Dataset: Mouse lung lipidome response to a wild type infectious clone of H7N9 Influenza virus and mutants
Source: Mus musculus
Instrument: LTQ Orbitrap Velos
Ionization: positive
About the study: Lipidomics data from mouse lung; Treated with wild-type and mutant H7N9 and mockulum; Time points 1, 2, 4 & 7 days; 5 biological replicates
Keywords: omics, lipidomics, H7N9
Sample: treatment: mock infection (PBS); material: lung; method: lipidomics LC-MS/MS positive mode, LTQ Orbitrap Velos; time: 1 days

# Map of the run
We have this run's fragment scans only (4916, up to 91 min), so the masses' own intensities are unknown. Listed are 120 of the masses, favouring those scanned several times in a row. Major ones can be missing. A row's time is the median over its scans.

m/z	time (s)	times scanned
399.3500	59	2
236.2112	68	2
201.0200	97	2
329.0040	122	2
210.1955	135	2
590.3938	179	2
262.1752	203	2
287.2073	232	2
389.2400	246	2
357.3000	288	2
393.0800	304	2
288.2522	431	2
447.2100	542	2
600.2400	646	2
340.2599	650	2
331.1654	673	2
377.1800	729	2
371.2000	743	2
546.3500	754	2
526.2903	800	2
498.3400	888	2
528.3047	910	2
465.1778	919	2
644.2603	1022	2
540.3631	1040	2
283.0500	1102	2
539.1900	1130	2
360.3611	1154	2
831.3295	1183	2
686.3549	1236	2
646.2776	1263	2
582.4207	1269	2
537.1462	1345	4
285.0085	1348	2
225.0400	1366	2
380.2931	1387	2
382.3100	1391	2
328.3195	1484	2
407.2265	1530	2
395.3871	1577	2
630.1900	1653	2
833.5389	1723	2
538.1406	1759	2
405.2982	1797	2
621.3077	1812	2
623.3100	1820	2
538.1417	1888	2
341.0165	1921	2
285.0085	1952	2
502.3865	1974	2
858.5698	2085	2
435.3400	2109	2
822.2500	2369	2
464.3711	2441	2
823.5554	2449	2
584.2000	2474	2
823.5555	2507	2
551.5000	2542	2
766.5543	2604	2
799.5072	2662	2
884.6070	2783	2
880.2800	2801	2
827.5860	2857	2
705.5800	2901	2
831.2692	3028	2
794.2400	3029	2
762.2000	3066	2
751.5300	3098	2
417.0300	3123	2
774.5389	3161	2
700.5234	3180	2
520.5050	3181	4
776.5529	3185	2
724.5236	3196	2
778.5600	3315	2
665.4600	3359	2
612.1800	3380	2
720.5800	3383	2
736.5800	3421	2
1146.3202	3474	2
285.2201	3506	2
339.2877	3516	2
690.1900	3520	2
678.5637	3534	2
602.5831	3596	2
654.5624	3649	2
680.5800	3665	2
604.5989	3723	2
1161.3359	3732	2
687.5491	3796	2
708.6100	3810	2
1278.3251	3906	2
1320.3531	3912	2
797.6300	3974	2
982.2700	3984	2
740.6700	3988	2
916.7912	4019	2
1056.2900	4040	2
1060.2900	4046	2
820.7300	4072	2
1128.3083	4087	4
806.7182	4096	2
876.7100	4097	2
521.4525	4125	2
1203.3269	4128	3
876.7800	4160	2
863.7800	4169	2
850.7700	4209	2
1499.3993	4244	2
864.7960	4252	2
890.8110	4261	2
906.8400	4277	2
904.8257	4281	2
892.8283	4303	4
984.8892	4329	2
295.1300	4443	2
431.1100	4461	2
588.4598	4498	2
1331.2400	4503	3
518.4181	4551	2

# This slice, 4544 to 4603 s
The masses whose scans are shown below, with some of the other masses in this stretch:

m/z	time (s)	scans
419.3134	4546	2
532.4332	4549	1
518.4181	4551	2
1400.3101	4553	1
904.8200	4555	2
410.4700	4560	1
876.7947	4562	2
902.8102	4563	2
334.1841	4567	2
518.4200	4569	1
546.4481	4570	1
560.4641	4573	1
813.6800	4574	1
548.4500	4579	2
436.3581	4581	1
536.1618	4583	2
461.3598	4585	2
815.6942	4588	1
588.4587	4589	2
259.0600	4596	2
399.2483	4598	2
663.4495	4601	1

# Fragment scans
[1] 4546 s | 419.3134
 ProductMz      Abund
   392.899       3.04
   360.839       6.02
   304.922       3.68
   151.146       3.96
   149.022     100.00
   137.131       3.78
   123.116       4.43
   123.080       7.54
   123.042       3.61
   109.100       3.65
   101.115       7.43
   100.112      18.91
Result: Ion C26H43O4+, likely [M+H]+ of C26H42O4; structure open. Class: Benzene and substituted derivatives.
Annotated peaks: 149.022: C8H5O3+ | 123.116: C9H15+ | 123.080: C8H11O+

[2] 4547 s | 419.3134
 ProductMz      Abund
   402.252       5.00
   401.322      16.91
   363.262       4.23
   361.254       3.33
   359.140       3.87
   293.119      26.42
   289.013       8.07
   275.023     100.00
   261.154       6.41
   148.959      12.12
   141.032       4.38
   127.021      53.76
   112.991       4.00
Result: Composition C26H43O4+; not identified further. A better scan would help confirm this. Some main peaks are unassigned, so the spectrum may be mixed.

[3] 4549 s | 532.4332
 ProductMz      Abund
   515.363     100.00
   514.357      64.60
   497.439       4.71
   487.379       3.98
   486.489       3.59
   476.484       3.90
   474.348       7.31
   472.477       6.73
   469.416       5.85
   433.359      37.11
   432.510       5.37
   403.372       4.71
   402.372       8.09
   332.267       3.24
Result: Ion formula probably C33H58NO4+. A better scan would help confirm this. Some main peaks are unassigned, so the spectrum may be mixed.

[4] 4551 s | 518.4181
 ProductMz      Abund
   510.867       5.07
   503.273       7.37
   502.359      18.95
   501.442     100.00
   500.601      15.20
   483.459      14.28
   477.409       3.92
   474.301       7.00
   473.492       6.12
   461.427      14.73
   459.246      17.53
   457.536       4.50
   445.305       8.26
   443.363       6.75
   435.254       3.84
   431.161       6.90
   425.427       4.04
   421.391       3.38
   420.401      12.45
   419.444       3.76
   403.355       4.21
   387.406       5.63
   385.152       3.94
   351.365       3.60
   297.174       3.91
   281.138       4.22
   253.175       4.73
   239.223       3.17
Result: Ion formula probably C32H56NO4+. A better scan would help confirm this. Some main peaks are unassigned, so the spectrum may be mixed.

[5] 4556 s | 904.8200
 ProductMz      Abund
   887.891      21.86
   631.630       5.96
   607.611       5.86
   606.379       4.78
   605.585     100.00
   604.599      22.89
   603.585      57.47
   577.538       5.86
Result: Composition C57H108NO6+; not identified further. Class: Glycerolipids. What was isolated is the M+2 isotope of that ion.

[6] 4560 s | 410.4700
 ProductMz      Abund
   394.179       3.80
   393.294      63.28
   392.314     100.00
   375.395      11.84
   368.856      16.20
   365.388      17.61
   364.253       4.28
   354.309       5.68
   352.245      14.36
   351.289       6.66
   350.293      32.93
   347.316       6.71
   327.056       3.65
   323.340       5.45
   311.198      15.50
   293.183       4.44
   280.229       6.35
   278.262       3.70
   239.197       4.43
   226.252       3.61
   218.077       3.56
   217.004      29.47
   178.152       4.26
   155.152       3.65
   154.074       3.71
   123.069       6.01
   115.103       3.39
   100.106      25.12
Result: Ion formula probably C28H60N+. Some main peaks are unassigned, so the spectrum may be mixed.

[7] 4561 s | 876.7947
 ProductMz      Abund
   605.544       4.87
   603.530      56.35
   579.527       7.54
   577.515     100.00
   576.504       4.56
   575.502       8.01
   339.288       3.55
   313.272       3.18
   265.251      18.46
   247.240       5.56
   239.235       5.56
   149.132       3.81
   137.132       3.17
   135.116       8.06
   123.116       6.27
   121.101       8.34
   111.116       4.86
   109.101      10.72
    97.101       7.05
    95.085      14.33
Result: [M+NH4]+ of TG 52:2, C55H102O6 (rule-based lipid annotation).
Annotated peaks: 603.530: C39H71O4+ | 577.515: C37H69O4+ | 575.502: C37H67O4+ | 265.251: C18H33O+ | 247.240: C18H31+ | 239.235: C16H31O+ | 135.116: C10H15+ | 123.116: C9H15+ | 121.101: C9H13+ | 111.116: C8H15+ | 109.101: C8H13+ | 97.101: C7H13+ | 95.085: C7H11+

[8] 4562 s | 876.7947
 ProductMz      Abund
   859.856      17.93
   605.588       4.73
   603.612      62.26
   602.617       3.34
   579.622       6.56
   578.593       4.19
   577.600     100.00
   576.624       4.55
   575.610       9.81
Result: Composition C55H106NO6+; not identified further. A better scan would help confirm this.

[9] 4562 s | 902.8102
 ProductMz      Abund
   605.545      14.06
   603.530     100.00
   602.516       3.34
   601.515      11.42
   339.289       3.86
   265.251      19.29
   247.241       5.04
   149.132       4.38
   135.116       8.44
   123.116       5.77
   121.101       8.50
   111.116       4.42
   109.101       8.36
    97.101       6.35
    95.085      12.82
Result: Lipid: TG 54:3 (C57H104O6, [M+NH4]+).
Annotated peaks: 605.545: C39H73O4+ | 603.530: C39H71O4+ | 601.515: C39H69O4+ | 265.251: C18H33O+ | 247.241: C18H31+ | 149.132: C11H17+ | 135.116: C10H15+ | 123.116: C9H15+ | 121.101: C9H13+ | 111.116: C8H15+ | 109.101: C8H13+ | 97.101: C7H13+ | 95.085: C7H11+

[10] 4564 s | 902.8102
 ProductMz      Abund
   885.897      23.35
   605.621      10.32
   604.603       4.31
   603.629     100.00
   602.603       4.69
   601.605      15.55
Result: Composition C57H108NO6+; not identified further. Class: Glycerolipids. A better scan would help confirm this.
Annotated peaks: 605.621: C41H81O2+ | 604.603: C40H78NO2+

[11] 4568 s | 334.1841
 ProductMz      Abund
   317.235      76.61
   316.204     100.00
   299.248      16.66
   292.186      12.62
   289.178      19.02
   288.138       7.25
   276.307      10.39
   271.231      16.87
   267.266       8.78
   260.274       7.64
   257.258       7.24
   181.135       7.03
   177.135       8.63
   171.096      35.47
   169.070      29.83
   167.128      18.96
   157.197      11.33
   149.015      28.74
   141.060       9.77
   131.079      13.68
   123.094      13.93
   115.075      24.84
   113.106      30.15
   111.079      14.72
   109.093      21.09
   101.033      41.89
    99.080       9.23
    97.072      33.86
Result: Low-mass fragments fit 167.128 C8H15N4+, 115.075 C6H11O2+.

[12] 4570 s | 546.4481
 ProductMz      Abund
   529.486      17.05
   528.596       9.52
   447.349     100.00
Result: Ion formula probably C34H60NO4+.

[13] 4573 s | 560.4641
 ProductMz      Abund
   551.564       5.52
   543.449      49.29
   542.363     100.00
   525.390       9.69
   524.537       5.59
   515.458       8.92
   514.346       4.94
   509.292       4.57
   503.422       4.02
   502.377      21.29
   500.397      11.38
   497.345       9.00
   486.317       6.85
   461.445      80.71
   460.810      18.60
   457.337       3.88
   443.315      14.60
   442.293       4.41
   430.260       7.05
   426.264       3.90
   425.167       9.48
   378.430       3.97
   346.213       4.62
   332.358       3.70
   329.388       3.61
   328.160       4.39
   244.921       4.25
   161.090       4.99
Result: Composition C35H62NO4+; not identified further. A better scan would help confirm this.

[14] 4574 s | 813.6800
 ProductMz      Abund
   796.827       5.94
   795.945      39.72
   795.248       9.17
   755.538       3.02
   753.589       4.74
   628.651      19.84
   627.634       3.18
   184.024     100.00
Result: A weak lead: SM 42:2;O2, C47H93N2O6P, [M+H]+. A better scan would help confirm this.

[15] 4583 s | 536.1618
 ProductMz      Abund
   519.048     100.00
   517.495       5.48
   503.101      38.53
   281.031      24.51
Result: Reads as siloxane background ion. A better scan would help confirm this.

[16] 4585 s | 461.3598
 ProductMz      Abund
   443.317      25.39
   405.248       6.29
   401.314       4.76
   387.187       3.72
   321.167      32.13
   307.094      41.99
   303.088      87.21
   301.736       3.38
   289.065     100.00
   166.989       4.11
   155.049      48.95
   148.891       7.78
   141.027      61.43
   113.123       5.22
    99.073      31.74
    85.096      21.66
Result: Composition C29H49O4+; not identified further. A better scan would help confirm this. Some main peaks are unassigned, so the spectrum may be mixed.

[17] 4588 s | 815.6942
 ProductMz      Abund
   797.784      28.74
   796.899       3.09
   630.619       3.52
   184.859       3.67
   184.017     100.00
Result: Ion formula probably C47H96N2O6P+. A better scan would help confirm this.

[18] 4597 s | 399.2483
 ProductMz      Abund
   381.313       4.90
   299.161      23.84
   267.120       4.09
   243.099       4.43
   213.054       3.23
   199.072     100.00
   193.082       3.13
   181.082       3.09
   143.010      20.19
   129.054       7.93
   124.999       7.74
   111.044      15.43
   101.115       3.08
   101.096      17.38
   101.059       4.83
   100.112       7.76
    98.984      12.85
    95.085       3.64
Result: Level 3: C18H39O7P | [M+H]+ | Tri(butoxyethyl)phosphate or isomer | CCCCOCCOP(=O)(OCCOCCCC)OCCOCCCC. Class: Organic phosphoric acids and derivatives.
Annotated peaks: 299.161: C12H28O6P+ | 243.099: C8H20O6P+ | 199.072: C6H16O5P+ | 143.010: C2H8O5P+ | 124.999: C2H6O4P+ | 101.096: C6H13O+ | 98.984: H4O4P+

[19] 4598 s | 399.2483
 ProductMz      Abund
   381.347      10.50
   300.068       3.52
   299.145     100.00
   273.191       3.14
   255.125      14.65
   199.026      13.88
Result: Composition C18H40O7P+; not identified further. A better scan would help confirm this. Some main peaks are unassigned, so the spectrum may be mixed.

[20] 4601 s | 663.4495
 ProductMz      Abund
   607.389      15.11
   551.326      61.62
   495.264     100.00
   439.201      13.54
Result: [M+H]+ of C42H63O4P, probably Tris(2,4-di-tert-butylphenyl)phosphate, CC(C)(C)c1ccc(OP(=O)(Oc2ccc(C(C)(C)C)cc2C(C)(C)C)Oc2ccc(C(C)(C)C)cc2C(C)(C)C)c(C(C)(C)C)c1. Class: Organic phosphoric acids and derivatives.
Annotated peaks: 607.389: C38H56O4P+ loss of C4H8 | 551.326: C34H48O4P+ | 495.264: C30H40O4P+ | 439.201: C26H32O4P+
Ranked candidates for C42H63O4P [M+H]+: Tris(2,4-di-tert-butylphenyl)phosphate, CC(C)(C)c1ccc(OP(=O)(Oc2ccc(C(C)(C)C)cc2C(C)(C)C)Oc2ccc(C(C)(C)C)cc2C(C)(C)C)c(C(C)(C)C)c1, p=0.80 | tris(3,5-ditert-butylphenyl) phosphate, CC(C)(C)c1cc(OP(=O)(Oc2cc(C(C)(C)C)cc(C(C)(C)C)c2)Oc2cc(C(C)(C)C)cc(C(C)(C)C)c2)cc(C(C)(C)C)c1, p=0.04 | not listed, p=0.16

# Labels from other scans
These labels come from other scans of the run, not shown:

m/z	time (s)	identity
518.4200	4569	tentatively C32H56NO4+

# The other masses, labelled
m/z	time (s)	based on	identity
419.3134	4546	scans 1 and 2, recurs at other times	probably C26H42O4 [M+H]+ (perhaps background, or a peak's tail)
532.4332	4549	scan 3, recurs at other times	tentatively C33H58NO4+ (the spectrum may be mixed) (perhaps background, or a peak's tail)
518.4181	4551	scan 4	tentatively C32H56NO4+ (the spectrum may be mixed)
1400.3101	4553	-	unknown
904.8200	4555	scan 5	perhaps an isotope peak of C57H108NO6+
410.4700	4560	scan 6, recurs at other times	tentatively C28H60N+ (the spectrum may be mixed) (perhaps background, or a peak's tail)
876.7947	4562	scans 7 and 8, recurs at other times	TG 52:2, C55H102O6 [M+NH4]+ (perhaps background, or a peak's tail)
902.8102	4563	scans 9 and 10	TG 54:3, C57H104O6 [M+NH4]+
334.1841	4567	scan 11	unknown
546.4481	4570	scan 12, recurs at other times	tentatively C34H60NO4+ (perhaps background, or a peak's tail)
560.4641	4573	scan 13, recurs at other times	probably C35H62NO4+ (perhaps background, or a peak's tail)
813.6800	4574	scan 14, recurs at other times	tentatively SM 42:2;O2, C47H93N2O6P [M+H]+ (perhaps background, or a peak's tail)
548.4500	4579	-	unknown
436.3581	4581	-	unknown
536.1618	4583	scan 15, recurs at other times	probably a siloxane background ion (perhaps background, or a peak's tail)
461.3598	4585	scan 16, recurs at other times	probably C29H49O4+ (the spectrum may be mixed) (perhaps background, or a peak's tail)
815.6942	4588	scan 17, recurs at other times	tentatively C47H96N2O6P+ (perhaps background, or a peak's tail)
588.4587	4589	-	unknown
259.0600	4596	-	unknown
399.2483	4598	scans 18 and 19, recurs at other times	tentatively Tri(butoxyethyl)phosphate or an isomer, C18H39O7P [M+H]+, usually a lab contaminant (perhaps background, or a peak's tail)
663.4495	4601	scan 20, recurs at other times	likely Tris(2,4-di-tert-butylphenyl)phosphate, C42H63O4P [M+H]+, usually a lab contaminant (perhaps background, or a peak's tail)